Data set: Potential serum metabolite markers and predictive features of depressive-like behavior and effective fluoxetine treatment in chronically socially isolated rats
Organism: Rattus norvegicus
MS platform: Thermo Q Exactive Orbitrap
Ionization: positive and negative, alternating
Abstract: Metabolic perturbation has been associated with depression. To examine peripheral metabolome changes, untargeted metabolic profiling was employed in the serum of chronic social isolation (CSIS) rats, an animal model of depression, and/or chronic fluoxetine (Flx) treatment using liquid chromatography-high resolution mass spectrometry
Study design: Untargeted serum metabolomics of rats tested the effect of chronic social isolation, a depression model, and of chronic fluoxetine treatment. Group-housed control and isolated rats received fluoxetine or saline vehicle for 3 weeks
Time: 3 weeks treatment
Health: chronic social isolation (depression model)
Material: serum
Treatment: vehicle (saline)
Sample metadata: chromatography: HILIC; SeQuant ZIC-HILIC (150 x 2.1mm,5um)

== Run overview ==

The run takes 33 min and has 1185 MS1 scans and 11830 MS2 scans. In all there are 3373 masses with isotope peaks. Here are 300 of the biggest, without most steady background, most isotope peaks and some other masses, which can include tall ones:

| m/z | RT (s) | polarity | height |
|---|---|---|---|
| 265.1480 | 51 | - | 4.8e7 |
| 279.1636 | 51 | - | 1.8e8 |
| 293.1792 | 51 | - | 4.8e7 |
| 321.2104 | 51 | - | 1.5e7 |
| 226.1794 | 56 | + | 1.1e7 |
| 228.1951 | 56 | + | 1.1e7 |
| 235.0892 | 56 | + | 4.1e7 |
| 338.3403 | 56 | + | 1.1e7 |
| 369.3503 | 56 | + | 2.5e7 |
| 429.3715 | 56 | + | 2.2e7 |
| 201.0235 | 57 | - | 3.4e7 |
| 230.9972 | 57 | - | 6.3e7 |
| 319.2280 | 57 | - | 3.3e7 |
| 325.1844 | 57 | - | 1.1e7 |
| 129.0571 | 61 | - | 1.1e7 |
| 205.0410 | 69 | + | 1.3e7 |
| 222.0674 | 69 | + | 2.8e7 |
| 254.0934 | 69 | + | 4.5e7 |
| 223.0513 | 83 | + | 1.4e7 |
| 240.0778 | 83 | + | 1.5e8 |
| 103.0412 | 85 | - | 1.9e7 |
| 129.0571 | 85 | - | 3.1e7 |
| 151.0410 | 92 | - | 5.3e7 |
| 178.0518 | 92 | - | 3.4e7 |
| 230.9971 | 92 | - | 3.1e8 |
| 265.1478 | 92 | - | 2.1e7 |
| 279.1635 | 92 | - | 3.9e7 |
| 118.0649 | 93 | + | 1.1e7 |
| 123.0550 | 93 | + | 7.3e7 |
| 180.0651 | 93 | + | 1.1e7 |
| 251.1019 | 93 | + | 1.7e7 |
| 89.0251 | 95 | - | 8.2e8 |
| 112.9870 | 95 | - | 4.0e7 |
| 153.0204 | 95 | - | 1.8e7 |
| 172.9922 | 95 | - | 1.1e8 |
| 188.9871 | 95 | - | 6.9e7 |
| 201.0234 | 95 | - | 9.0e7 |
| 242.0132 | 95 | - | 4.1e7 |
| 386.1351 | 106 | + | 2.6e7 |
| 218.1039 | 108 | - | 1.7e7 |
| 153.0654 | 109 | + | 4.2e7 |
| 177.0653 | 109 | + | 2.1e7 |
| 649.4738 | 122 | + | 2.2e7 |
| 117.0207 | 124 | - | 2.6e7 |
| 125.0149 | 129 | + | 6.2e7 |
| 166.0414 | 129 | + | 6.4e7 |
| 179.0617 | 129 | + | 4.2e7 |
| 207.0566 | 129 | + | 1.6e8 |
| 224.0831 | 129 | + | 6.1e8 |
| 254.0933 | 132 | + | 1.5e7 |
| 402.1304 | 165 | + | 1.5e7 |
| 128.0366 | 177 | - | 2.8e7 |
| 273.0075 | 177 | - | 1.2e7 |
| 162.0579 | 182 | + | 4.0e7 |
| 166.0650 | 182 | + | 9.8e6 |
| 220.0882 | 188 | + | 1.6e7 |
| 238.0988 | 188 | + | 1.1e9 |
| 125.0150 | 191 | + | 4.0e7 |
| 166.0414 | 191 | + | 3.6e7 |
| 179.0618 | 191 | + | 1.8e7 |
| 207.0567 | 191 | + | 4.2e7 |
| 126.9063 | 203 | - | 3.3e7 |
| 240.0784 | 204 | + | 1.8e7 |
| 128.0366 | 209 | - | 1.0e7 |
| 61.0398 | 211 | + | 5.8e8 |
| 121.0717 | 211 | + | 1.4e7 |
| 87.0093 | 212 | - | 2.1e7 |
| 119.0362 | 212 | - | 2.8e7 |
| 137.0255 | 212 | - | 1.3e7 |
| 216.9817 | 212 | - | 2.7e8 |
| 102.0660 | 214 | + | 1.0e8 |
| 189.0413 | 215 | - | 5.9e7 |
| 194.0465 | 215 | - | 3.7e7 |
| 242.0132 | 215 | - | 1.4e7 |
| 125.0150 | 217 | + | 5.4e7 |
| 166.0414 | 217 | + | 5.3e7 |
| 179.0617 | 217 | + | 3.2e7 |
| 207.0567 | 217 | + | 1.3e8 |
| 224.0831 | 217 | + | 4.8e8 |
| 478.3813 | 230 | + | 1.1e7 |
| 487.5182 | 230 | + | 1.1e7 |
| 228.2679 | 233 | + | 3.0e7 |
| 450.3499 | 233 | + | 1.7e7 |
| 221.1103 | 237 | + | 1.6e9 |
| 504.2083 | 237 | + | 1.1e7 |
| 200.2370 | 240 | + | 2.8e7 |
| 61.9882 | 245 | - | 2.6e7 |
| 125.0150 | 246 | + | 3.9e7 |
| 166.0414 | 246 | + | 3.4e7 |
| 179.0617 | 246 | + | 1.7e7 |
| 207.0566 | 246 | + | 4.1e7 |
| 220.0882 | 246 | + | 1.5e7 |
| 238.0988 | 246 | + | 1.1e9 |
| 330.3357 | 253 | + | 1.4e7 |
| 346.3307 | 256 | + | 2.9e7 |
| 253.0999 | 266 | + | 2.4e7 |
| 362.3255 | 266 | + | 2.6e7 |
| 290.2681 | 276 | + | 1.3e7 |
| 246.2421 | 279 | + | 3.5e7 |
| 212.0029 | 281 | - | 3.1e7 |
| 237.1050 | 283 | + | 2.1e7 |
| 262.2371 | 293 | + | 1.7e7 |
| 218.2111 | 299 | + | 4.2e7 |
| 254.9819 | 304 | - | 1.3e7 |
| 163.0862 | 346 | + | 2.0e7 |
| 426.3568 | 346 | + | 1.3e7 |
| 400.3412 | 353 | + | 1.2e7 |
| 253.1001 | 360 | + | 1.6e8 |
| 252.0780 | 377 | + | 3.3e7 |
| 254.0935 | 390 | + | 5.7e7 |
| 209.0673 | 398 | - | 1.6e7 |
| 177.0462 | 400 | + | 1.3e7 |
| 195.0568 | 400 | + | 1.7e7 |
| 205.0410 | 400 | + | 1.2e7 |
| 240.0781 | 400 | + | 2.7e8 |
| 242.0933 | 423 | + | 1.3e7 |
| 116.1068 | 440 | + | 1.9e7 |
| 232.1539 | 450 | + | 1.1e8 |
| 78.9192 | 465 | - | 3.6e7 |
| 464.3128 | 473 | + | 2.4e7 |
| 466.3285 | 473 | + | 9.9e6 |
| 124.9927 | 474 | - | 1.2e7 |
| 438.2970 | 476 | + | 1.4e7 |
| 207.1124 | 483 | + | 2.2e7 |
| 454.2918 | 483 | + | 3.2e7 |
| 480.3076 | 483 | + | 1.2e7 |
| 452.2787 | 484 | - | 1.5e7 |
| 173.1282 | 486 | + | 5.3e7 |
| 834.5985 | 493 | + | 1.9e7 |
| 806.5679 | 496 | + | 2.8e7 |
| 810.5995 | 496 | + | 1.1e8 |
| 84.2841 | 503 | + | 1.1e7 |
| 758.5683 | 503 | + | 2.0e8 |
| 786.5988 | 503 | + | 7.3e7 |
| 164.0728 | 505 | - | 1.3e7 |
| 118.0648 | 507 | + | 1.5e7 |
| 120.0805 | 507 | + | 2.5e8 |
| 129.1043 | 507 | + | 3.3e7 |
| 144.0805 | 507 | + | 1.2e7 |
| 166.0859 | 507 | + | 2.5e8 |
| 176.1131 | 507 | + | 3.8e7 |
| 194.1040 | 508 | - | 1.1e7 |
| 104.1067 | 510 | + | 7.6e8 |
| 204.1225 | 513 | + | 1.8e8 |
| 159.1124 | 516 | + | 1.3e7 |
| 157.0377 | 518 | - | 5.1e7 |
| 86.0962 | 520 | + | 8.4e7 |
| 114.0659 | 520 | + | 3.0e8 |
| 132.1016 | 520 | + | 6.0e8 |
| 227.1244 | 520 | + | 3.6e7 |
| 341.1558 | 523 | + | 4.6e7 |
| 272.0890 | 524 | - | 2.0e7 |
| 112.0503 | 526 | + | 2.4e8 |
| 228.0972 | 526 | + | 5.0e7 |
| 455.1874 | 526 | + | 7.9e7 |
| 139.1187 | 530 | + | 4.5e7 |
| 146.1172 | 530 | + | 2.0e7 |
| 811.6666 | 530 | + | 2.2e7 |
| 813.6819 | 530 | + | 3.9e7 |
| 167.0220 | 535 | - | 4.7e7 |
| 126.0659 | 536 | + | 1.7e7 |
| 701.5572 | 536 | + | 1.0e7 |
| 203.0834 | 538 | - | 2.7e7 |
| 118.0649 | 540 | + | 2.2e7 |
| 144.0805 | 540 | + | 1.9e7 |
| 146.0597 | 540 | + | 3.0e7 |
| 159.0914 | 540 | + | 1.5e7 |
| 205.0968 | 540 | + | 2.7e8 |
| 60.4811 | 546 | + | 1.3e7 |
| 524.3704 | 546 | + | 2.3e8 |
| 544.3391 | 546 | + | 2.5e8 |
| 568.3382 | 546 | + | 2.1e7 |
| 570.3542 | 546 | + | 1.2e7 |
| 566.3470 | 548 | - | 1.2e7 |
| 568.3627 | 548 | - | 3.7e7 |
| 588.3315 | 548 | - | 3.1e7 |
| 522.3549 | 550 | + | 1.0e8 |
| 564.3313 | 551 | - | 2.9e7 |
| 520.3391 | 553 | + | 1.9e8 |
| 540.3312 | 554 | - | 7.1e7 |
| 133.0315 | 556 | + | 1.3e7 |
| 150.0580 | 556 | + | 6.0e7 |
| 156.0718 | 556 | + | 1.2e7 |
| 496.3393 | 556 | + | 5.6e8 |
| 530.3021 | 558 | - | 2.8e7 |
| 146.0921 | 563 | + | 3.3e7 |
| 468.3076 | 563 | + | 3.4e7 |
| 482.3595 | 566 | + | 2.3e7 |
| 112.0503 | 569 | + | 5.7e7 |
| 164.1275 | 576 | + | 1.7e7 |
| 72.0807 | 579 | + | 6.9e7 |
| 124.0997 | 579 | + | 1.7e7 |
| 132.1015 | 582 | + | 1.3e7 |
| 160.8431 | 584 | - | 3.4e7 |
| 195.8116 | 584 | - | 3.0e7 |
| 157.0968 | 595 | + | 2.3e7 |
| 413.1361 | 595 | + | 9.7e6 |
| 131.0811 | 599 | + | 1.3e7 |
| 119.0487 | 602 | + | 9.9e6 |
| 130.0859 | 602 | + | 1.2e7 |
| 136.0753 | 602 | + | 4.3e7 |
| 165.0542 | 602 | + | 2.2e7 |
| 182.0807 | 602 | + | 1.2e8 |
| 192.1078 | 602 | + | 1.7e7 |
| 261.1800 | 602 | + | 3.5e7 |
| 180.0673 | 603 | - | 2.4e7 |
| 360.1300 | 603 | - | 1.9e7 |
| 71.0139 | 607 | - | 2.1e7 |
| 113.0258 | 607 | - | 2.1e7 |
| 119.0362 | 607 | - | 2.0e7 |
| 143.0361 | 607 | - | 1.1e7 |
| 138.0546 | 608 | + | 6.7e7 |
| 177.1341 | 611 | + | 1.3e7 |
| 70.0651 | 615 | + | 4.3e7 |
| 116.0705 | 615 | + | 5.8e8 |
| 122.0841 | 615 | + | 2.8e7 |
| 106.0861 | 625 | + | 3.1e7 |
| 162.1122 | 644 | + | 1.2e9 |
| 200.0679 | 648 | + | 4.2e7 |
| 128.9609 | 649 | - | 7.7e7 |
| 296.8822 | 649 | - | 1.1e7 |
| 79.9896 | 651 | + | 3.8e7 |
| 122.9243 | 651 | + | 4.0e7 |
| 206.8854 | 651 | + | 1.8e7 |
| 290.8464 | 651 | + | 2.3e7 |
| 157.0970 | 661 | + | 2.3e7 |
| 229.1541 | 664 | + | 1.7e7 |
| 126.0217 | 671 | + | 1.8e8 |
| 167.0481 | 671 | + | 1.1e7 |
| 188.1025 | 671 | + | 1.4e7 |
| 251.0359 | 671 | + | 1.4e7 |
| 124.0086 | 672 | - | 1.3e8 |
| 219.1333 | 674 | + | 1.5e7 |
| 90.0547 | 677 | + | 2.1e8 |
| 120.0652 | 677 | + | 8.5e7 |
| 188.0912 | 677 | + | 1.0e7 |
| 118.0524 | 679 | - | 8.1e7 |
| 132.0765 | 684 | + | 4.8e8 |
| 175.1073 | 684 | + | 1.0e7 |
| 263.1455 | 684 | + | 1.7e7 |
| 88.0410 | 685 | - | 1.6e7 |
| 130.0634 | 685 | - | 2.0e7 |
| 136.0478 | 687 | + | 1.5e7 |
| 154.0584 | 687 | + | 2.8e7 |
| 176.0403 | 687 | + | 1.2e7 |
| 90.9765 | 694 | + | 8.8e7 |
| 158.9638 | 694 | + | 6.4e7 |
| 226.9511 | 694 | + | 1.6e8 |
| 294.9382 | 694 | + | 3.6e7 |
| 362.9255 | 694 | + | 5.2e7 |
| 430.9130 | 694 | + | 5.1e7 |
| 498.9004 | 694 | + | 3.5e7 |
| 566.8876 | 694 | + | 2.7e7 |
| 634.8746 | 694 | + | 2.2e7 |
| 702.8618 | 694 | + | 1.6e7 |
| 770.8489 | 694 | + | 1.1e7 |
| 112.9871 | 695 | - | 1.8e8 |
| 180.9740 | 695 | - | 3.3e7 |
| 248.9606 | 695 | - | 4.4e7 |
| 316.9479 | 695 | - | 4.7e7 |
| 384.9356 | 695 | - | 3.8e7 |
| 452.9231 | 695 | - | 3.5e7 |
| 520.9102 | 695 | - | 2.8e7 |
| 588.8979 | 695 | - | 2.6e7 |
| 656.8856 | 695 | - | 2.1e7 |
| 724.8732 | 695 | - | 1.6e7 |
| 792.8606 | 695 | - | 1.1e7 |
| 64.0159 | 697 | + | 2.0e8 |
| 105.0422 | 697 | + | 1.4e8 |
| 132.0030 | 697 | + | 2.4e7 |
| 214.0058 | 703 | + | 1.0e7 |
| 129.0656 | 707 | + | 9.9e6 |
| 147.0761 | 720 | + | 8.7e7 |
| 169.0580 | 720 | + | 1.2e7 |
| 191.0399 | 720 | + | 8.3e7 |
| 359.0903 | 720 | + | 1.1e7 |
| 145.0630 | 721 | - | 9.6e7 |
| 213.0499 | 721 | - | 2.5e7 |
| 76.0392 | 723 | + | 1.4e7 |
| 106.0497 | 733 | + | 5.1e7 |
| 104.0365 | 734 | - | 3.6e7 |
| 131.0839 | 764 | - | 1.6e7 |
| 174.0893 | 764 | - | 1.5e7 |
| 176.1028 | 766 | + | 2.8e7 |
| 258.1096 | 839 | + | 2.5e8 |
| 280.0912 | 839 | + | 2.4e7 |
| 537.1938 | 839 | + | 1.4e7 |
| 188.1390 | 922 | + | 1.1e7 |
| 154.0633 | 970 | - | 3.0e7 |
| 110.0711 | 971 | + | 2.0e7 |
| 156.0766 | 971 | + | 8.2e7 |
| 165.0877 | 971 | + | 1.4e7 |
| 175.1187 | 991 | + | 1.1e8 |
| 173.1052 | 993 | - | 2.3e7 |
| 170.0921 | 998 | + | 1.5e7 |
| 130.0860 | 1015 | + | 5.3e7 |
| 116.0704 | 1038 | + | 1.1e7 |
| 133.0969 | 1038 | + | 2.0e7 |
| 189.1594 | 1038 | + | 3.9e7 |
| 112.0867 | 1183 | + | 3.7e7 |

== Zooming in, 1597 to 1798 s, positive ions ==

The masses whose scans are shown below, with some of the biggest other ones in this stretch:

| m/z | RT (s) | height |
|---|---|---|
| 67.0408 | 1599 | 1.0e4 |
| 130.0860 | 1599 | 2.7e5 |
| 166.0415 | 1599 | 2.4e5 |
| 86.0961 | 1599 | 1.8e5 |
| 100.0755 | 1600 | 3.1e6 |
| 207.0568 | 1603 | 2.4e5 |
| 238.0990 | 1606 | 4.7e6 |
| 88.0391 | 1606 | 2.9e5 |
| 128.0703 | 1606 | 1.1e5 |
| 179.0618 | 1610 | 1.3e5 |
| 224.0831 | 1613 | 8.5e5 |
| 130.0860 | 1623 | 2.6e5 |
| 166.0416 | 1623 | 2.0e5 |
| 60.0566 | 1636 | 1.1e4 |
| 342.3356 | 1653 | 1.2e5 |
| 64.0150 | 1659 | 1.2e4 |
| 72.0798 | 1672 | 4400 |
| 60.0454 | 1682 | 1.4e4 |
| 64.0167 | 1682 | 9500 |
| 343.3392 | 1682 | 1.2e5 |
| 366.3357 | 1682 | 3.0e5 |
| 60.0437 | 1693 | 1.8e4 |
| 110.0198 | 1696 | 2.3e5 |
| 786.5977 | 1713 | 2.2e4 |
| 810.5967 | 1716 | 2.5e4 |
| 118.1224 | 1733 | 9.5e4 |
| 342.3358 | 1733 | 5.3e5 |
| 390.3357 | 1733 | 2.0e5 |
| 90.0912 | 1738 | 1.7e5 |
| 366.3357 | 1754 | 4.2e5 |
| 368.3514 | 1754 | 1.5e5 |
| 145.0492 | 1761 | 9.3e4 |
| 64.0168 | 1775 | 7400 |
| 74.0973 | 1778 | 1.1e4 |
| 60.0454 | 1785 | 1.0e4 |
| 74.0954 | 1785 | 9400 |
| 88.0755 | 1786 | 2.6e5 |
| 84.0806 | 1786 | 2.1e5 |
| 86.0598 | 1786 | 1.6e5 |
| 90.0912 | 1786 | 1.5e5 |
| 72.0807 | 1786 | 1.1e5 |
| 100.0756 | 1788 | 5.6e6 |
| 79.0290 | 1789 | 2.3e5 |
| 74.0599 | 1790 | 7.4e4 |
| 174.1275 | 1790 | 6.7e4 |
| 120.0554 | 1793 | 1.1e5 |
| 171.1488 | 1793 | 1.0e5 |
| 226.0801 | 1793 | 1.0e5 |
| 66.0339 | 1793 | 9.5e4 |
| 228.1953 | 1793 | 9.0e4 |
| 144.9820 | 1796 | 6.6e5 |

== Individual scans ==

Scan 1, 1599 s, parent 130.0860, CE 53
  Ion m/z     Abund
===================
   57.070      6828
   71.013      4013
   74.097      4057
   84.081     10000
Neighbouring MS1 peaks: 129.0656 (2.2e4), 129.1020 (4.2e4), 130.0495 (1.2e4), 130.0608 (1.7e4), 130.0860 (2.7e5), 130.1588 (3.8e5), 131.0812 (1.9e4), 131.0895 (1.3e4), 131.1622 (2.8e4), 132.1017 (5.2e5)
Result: Composition C6H12NO2+; not identified further. (p = 1.00).
Peak formulas, by exact mass: 84.081 C5H10N+; 74.097 C4H12N+; 71.013 C3H3O2+; 57.070 C4H9+
Structure candidates for C6H11NO2 [M+H]+, most likely first: Pipecolic acid, O=C(O)C1CCCCN1: 11%; not listed: 89%

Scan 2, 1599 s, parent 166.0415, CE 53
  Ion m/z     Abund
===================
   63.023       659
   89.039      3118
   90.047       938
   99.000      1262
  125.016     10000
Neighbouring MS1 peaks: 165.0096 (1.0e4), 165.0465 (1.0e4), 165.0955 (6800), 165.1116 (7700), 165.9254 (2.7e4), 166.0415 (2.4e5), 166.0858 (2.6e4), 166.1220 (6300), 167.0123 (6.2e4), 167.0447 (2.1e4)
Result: Composition C9H9ClN+; not identified further. (p = 0.99).
Peak formulas, by exact mass: 125.016 C7H6Cl+; 99.000 C5H4Cl+; 89.039 C7H5+; 63.023 C5H3+

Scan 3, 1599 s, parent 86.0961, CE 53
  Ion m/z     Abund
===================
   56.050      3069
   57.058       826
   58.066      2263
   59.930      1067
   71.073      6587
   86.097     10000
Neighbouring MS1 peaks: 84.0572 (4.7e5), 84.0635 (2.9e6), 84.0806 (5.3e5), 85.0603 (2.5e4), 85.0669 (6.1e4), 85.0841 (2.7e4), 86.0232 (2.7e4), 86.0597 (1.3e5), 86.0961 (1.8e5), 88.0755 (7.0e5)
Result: Composition C5H12N+; not identified further. (p = 1.00).
Peak formulas, by exact mass: 86.097 precursor; 58.066 C3H8N+; 56.050 C3H6N+

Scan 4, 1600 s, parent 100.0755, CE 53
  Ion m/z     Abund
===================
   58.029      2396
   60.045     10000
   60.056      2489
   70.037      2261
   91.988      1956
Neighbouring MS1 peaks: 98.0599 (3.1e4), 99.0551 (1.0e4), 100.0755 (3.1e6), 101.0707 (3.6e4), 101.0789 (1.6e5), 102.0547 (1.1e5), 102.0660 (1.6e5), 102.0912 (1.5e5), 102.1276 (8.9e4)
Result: Composition C5H10NO+; not identified further. (p = 1.00).
Peak formulas, by exact mass: 60.045 C2H6NO+; 58.029 C2H4NO+

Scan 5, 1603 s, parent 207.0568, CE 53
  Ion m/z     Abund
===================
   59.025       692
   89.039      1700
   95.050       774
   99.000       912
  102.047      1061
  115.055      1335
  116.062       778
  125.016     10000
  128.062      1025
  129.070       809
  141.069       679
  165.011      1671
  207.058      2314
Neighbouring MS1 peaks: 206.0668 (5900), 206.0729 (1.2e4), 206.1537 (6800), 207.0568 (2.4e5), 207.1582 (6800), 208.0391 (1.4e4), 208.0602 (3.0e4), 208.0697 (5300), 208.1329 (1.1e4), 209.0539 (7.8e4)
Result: Composition C12H12ClO+; not identified further. (p = 0.96).
Peak formulas, by exact mass: 207.058 precursor; 165.011 C9H6ClO+; 141.069 C11H9+; 129.070 C10H9+; 128.062 C10H8+•; 125.016 C7H6Cl+; 115.055 C9H7+; 102.047 C8H6+•; 99.000 C5H4Cl+; 95.050 C6H7O+; 89.039 C7H5+

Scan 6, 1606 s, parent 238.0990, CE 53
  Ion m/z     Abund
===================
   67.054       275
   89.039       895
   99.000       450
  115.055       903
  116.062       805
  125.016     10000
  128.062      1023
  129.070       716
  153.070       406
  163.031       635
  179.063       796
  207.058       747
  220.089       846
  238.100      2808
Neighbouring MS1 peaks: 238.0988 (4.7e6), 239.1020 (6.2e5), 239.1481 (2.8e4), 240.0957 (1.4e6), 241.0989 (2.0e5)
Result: Putatively Ketamine (C13H16ClNO, [M+H]+): CNC1(c2ccccc2Cl)CCCCC1=O Regioisomers cannot be ruled out by MS2.
Peak formulas, by exact mass: 238.100 precursor; 163.031 C10H8Cl+; 129.070 C10H9+; 128.062 C10H8+•; 125.016 C7H6Cl+ chlorobenzyl; 115.055 C9H7+; 99.000 C5H4Cl+; 89.039 C7H5+; 67.054 C5H7+

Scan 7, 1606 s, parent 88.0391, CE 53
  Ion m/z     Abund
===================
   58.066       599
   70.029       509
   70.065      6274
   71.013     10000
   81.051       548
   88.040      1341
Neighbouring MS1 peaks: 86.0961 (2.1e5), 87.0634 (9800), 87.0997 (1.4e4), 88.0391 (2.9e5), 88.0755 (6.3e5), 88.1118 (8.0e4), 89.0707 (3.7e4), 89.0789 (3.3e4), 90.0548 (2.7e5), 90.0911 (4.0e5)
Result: Composition C3H6NO2+; not identified further. (p = 0.99).
Peak formulas, by exact mass: 88.040 precursor; 71.013 C3H3O2+; 70.029 C3H4NO+

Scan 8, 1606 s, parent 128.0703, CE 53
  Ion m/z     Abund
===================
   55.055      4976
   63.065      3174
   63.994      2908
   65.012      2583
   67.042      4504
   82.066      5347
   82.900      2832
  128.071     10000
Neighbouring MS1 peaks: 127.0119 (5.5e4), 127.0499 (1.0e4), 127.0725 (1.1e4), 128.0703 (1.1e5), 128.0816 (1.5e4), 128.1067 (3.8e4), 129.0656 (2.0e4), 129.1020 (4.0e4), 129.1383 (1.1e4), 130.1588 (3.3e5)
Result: Composition C6H10NO2+; not identified further. (p = 0.92).
Peak formulas, by exact mass: 128.071 precursor; 82.066 C5H8N+; 63.994 C4O+•; 55.055 C4H7+
Structure candidates for C6H9NO2 [M+H]+, most likely first: 2,3,4,5-tetrahydropyridine-2-carboxylic acid, O=C(O)C1CCCC=N1: 17%; 4-methyl-2-pyrroline-5-carboxylic acid, CC1C=CNC1C(=O)O: 5%; 3-azabicyclo[3.1.0]hexane-2-carboxylic acid, O=C(O)C1NCC2CC21: 5%; not listed: 73%

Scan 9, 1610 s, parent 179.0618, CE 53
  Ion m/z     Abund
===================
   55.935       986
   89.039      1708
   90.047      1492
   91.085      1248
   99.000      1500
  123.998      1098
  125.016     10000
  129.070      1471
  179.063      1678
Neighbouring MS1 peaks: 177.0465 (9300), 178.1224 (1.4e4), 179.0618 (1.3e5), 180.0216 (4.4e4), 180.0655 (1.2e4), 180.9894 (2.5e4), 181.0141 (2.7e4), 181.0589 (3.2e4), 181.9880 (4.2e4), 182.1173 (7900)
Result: Composition C11H12Cl+; not identified further. (p = 0.99). Likely class: Benzene and substituted derivatives.
Peak formulas, by exact mass: 179.063 precursor; 129.070 C10H9+; 125.016 C7H6Cl+; 99.000 C5H4Cl+; 90.047 C7H6+•; 89.039 C7H5+

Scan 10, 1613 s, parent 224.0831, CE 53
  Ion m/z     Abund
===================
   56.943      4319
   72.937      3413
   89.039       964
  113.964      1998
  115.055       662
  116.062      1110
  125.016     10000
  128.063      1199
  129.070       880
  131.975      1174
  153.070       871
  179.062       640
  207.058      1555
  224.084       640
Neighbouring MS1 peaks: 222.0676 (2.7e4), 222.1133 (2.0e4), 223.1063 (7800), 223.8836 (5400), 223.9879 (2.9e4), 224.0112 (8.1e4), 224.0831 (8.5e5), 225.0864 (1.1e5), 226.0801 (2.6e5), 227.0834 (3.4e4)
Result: Composition C12H15ClNO+; not identified further. (p = 1.00).
Peak formulas, by exact mass: 224.084 precursor; 207.058 C12H12ClO+; 179.062 C11H12Cl+; 129.070 C10H9+; 128.063 C10H8+•; 125.016 C7H6Cl+; 116.062 C9H8+•; 115.055 C9H7+; 89.039 C7H5+

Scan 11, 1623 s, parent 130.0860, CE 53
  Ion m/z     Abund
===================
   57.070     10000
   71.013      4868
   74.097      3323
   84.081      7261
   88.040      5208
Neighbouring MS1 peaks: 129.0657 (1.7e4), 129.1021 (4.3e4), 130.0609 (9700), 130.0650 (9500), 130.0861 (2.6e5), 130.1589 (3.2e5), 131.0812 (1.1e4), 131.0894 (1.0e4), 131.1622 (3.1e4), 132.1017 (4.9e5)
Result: Composition C6H12NO2+; not identified further. (p = 1.00).
Peak formulas, by exact mass: 88.040 C3H6NO2+; 84.081 C5H10N+; 74.097 C4H12N+; 71.013 C3H3O2+; 57.070 C4H9+

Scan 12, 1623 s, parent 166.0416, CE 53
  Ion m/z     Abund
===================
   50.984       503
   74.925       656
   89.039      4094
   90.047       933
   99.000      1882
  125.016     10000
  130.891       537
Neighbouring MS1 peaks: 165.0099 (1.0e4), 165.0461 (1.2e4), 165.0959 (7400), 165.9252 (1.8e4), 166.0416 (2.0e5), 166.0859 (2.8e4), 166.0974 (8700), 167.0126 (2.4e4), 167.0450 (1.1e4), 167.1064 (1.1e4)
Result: Composition C9H9ClN+; not identified further. (p = 0.99).
Peak formulas, by exact mass: 125.016 C7H6Cl+; 99.000 C5H4Cl+; 89.039 C7H5+

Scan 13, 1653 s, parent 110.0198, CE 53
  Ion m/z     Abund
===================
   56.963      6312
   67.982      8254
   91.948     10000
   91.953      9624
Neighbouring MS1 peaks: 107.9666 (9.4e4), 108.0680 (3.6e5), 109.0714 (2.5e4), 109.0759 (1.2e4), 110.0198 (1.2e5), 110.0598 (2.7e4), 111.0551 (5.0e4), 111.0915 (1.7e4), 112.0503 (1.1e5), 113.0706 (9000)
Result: Reads as inorganic or metal-containing ion. (p = 0.65)

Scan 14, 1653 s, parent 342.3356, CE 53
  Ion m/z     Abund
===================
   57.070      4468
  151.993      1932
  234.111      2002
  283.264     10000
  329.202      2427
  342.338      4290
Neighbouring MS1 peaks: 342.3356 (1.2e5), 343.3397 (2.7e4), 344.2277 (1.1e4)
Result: Composition C21H44NO2+; not identified further. (p = 0.97).
Peak formulas, by exact mass: 342.338 precursor; 283.264 C18H35O2+; 57.070 C4H9+

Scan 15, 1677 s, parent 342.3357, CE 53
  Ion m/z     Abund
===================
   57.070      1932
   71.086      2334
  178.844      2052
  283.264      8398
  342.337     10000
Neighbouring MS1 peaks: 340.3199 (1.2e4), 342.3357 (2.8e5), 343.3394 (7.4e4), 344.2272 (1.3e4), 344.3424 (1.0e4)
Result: Composition C21H44NO2+; not identified further. (p = 0.98).
Peak formulas, by exact mass: 342.337 precursor; 283.264 C18H35O2+; 71.086 C5H11+; 57.070 C4H9+
Structure candidates for C21H44NO2 [M]+, most likely first: hexadecanoylcholine, CCCCCCCCCCCCCCCC(=O)OCC[N+](C)(C)C: 38%; CCC(C)(CC)CC(C)(C(=O)OCC[N+](C)(C)C)C(C)(CC)CC: 5%; not listed: 57%

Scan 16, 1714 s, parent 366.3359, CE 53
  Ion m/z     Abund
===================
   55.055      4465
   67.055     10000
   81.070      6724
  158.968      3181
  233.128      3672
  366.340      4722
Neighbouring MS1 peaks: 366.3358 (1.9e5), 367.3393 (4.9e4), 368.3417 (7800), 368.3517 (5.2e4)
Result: Composition C23H44NO2+; not identified further. (p = 0.98).
Peak formulas, by exact mass: 366.340 precursor; 81.070 C6H9+; 67.055 C5H7+; 55.055 C4H7+

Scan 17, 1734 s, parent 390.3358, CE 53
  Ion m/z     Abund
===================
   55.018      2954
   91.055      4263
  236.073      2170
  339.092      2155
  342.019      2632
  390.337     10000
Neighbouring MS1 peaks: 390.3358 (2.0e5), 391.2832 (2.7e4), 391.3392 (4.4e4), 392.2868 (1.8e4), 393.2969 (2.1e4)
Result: Composition C25H44NO2+; not identified further. (p = 0.92).
Peak formulas, by exact mass: 390.337 precursor; 91.055 C7H7+; 55.018 C3H3O+

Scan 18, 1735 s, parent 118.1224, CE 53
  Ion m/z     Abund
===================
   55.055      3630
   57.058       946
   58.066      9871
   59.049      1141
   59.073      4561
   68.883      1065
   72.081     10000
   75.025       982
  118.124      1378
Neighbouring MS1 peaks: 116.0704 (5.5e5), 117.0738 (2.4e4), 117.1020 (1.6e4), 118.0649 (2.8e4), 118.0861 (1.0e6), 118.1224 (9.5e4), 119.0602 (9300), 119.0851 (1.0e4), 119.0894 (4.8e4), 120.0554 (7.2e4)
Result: Composition C6H16NO+; not identified further. (p = 1.00).
Peak formulas, by exact mass: 118.124 precursor; 72.081 C4H10N+; 59.049 C3H7O+; 58.066 C3H8N+; 55.055 C4H7+
Structure candidates for C6H16NO [M]+, most likely first: 2-methylcholine, CC(O)C[N+](C)(C)C: 10%; not listed: 90%

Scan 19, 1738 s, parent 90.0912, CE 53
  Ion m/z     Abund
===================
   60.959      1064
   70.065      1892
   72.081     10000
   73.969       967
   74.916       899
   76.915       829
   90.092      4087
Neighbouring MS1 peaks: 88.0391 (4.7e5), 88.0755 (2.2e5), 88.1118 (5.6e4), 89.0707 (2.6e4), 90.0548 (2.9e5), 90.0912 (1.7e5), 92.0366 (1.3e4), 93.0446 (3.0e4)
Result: Likely formula C4H11NO ([M+H]+, ion C4H12NO+). (p = 0.97). Likely class: Organonitrogen compounds.
Peak formulas, by exact mass: 90.092 precursor; 72.081 C4H10N+
Structure candidates for C4H11NO [M+H]+, most likely first: Dimethylethanolamine, CN(C)CCO: 46%; 2-(ethylamino)ethanol, CCNCCO: 11%; propan-2-yloxymethanamine, CC(C)OCN: 4%; not listed: 39%

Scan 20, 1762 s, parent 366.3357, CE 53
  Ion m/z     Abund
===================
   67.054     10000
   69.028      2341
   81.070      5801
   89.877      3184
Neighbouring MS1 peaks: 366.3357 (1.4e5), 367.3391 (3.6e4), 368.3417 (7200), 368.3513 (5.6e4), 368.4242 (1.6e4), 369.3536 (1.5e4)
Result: Composition C23H44NO2+; not identified further. (p = 0.95).
Peak formulas, by exact mass: 81.070 C6H9+; 67.054 C5H7+

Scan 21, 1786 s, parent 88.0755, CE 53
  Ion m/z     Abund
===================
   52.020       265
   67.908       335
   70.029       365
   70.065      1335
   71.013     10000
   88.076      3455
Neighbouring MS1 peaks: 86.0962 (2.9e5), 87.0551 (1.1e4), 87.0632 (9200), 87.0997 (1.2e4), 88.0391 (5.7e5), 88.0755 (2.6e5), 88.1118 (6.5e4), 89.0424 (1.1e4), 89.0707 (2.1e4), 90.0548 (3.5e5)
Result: Composition C4H10NO+; not identified further. A better scan would help confirm this. Much of the strong signal is not assigned to this ion. The spectrum may be mixed.

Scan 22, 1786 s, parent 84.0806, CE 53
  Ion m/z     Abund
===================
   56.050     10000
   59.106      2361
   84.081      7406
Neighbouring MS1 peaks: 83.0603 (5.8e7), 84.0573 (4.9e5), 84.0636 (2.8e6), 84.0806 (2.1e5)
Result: Likely formula C5H9N ([M+H]+, ion C5H10N+). A better scan would help confirm this. (p = 0.80) The spectrum may be mixed.
Peak formulas, by exact mass: 84.081 precursor; 56.050 C3H6N+
Structure candidates, most likely first: Pentanenitrile, CCCCC#N as [M+H]+: 8%; Prolinol, OCC1CCCN1 as [M+H-H2O]+: 3%; not listed: 89%

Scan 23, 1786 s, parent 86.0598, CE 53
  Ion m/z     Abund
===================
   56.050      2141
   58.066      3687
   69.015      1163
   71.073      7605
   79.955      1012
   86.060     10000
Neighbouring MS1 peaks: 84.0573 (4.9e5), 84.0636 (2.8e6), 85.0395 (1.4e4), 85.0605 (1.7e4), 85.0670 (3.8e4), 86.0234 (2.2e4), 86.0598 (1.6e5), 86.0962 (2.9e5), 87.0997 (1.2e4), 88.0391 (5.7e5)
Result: Likely formula C4H7NO ([M+H]+, ion C4H8NO+). The spectrum may be mixed.

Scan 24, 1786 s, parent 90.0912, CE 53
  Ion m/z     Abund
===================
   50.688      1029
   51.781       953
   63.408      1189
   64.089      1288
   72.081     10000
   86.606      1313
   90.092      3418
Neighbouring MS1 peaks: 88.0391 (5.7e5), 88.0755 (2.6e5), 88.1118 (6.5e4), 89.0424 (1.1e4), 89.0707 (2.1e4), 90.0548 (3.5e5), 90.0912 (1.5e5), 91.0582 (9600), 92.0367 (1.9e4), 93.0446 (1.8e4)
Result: Likely formula C4H11NO ([M+H]+, ion C4H12NO+). A better scan would help confirm this. (p = 0.84) The spectrum may be mixed.
Peak formulas, by exact mass: 90.092 precursor; 72.081 C4H10N+
Structure candidates for C4H11NO [M+H]+, most likely first: Dimethylethanolamine, CN(C)CCO: 37%; 2-(ethylamino)ethanol, CCNCCO: 9%; propan-2-yloxymethanamine, CC(C)OCN: 3%; not listed: 51%

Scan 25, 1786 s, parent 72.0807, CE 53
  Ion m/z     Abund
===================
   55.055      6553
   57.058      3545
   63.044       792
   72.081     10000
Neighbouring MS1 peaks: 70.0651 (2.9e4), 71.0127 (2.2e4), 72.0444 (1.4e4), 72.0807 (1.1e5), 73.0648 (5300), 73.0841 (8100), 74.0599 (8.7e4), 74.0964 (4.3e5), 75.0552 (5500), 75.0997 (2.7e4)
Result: Likely formula C4H9N ([M+H]+, ion C4H10N+). (p = 0.77).
Peak formulas, by exact mass: 72.081 precursor; 55.055 C4H7+
Structure candidates for C4H9N [M+H]+, most likely first: Pyrrolidine, C1CCNC1: 26%; N-methylprop-1-en-2-amine, C=C(C)NC: 4%; not listed: 70%

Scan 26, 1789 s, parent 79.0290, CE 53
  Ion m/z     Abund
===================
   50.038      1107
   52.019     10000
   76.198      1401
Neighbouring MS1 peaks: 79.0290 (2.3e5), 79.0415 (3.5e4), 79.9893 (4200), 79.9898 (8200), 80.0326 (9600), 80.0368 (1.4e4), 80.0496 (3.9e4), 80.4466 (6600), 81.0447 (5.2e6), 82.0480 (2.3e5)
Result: Likely formula C4H2N2 ([M+H]+, ion C4H3N2+). A better scan would help confirm this. (p = 0.82).
Peak formulas, by exact mass: 52.019 C3H2N+

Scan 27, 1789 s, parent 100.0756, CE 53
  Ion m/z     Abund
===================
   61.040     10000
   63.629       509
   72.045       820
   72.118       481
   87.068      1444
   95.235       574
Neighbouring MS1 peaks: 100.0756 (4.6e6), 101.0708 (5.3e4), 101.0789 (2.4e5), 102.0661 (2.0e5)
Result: Likely formula C5H9NO ([M+H]+, ion C5H10NO+). Much of the strong signal is not assigned to this ion.

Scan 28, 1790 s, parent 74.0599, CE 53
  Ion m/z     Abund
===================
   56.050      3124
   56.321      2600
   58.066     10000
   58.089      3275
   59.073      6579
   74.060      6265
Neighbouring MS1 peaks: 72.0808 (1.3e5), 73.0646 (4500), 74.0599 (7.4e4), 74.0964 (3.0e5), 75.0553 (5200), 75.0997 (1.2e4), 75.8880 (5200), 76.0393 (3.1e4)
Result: Likely formula C3H7NO ([M+H]+, ion C3H8NO+). The spectrum may be mixed.

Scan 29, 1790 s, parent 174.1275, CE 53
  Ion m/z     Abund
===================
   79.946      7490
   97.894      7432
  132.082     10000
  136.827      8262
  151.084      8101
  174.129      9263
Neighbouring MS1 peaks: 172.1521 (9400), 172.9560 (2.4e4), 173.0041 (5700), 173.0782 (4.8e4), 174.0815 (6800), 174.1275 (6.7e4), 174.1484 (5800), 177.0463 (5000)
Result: Likely formula C12H15N ([M+H]+, ion C12H16N+). Much of the strong signal is not assigned to this ion.

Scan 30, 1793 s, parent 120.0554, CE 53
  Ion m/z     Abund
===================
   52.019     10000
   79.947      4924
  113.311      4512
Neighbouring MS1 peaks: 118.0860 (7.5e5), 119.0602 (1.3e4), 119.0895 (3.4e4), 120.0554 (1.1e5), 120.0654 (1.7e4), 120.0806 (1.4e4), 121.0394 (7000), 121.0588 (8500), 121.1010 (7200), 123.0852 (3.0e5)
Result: Best ion formula, uncertain: C6H6N3+. A better scan would help confirm this. (p = 0.80).
Peak formulas, by exact mass: 52.019 C3H2N+

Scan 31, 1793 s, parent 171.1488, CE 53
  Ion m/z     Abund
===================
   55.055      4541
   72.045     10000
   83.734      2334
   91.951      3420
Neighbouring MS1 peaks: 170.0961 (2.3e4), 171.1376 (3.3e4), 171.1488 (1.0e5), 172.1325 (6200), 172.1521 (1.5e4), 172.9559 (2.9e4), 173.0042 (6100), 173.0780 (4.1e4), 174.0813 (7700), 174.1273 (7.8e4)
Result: Composition C9H19N2O+; not identified further. (p = 0.99).
Peak formulas, by exact mass: 72.045 C3H6NO+; 55.055 C4H7+

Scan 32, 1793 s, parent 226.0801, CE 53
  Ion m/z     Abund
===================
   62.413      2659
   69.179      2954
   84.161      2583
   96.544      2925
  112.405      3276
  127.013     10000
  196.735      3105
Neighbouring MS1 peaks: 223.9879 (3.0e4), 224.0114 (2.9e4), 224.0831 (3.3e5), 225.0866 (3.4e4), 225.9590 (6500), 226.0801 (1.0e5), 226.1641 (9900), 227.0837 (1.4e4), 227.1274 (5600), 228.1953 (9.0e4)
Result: Composition C12H15ClNO+; not identified further. The selected precursor is its M+2 isotope peak.

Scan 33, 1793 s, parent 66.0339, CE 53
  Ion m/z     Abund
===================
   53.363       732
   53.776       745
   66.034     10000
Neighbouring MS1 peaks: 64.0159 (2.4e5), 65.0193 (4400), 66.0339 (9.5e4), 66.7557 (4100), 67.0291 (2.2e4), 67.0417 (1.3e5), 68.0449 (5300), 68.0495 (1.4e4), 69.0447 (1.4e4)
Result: Best ion formula, uncertain: C4H4N+. Another ion of the same compound would help confirm this.

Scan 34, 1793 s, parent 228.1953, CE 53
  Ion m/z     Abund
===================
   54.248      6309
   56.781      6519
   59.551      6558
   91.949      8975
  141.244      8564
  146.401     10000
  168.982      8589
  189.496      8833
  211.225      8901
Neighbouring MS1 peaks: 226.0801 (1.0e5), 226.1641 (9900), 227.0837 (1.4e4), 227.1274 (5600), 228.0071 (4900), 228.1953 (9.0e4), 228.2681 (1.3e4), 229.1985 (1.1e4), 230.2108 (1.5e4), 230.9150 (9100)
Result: Composition C13H26NO2+; not identified further. Much of the strong signal is not assigned to this ion.

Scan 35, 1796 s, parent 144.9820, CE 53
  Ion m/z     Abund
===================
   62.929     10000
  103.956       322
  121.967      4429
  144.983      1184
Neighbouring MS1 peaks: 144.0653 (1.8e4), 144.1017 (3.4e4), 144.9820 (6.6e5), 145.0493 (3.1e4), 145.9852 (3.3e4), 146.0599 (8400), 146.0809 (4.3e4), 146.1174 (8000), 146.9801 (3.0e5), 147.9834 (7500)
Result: Reads as inorganic or metal-containing ion. (p = 0.80)

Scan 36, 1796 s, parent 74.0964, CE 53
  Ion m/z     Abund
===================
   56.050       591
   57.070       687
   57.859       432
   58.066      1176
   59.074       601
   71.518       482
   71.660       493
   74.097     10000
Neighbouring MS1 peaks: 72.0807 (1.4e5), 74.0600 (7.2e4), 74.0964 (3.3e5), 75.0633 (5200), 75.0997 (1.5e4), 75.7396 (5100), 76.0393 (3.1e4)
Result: Composition C4H12N+; not identified further. (p = 1.00).
Peak formulas, by exact mass: 74.097 precursor; 58.066 C3H8N+; 57.070 C4H9+

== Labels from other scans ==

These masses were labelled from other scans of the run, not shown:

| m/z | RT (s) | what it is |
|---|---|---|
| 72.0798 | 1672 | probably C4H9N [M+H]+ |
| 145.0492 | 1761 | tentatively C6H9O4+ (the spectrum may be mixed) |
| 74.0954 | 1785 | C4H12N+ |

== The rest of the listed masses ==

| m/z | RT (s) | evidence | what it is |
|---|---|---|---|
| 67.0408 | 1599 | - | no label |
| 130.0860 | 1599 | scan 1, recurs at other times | C6H12NO2+ (perhaps background, or a peak's tail) |
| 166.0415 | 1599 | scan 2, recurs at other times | C9H9ClN+ (perhaps background, or a peak's tail) |
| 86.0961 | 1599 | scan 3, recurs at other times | C5H12N+ (perhaps background, or a peak's tail) |
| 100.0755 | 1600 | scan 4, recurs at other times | C5H10NO+ (perhaps background, or a peak's tail) |
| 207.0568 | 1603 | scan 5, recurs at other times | C12H12ClO+ (perhaps background, or a peak's tail) |
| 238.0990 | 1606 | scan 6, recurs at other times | putatively Ketamine, C13H16ClNO [M+H]+ (perhaps background, or a peak's tail) |
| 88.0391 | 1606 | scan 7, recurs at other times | C3H6NO2+ (perhaps background, or a peak's tail) |
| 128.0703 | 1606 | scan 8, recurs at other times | C6H10NO2+ (perhaps background, or a peak's tail) |
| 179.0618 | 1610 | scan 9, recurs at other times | C11H12Cl+ (perhaps background, or a peak's tail) |
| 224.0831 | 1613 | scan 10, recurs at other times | C12H15ClNO+ (perhaps background, or a peak's tail) |
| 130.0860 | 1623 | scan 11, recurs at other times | C6H12NO2+ (perhaps background, or a peak's tail) |
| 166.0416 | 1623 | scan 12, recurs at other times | C9H9ClN+ (perhaps background, or a peak's tail) |
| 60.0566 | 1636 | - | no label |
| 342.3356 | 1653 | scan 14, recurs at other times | C21H44NO2+ (perhaps background, or a peak's tail) |
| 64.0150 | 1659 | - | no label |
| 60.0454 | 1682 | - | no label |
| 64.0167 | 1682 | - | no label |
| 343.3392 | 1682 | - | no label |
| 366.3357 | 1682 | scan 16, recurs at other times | C23H44NO2+ (perhaps background, or a peak's tail) |
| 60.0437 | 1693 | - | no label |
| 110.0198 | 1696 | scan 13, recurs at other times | probably an inorganic or metal-containing ion (perhaps background, or a peak's tail) |
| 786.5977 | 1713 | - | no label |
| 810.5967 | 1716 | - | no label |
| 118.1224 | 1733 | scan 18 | C6H16NO+ |
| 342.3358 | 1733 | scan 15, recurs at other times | C21H44NO2+ (perhaps background, or a peak's tail) |
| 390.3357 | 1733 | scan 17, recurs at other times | C25H44NO2+ (perhaps background, or a peak's tail) |
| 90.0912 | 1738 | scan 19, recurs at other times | probably C4H11NO [M+H]+ (perhaps background, or a peak's tail) |
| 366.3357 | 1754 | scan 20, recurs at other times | C23H44NO2+ (perhaps background, or a peak's tail) |
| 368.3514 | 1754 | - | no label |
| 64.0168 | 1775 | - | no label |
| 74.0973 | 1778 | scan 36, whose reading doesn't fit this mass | no label |
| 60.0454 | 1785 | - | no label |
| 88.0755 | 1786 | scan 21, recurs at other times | probably C4H10NO+ (the spectrum may be mixed) (perhaps background, or a peak's tail) |
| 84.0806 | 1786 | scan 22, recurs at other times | probably C5H9N [M+H]+ (the spectrum may be mixed) (perhaps background, or a peak's tail) |
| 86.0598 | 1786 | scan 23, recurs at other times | probably C4H7NO [M+H]+ (the spectrum may be mixed) (perhaps background, or a peak's tail) |
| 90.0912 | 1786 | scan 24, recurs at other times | probably C4H11NO [M+H]+ (the spectrum may be mixed) (perhaps background, or a peak's tail) |
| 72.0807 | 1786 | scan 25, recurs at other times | probably C4H9N [M+H]+ (perhaps background, or a peak's tail) |
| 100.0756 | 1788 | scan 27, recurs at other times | probably C5H9NO [M+H]+ (the spectrum may be mixed) (perhaps background, or a peak's tail) |
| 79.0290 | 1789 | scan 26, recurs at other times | probably C4H2N2 [M+H]+ (perhaps background, or a peak's tail) |
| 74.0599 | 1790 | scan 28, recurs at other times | probably C3H7NO [M+H]+ (the spectrum may be mixed) (perhaps background, or a peak's tail) |
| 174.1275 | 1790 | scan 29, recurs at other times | probably C12H15N [M+H]+ (the spectrum may be mixed) (perhaps background, or a peak's tail) |
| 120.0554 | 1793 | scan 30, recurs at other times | tentatively C6H6N3+ (perhaps background, or a peak's tail) |
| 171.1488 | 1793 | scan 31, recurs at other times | C9H19N2O+ (perhaps background, or a peak's tail) |
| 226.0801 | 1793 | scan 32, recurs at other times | perhaps an isotope peak of C12H15ClNO+ (perhaps background, or a peak's tail) |
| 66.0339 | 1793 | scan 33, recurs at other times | tentatively C4H4N+ (perhaps background, or a peak's tail) |
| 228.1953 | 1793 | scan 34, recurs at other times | probably C13H26NO2+ (the spectrum may be mixed) (perhaps background, or a peak's tail) |
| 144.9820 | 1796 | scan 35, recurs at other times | probably an inorganic or metal-containing ion (perhaps background, or a peak's tail) |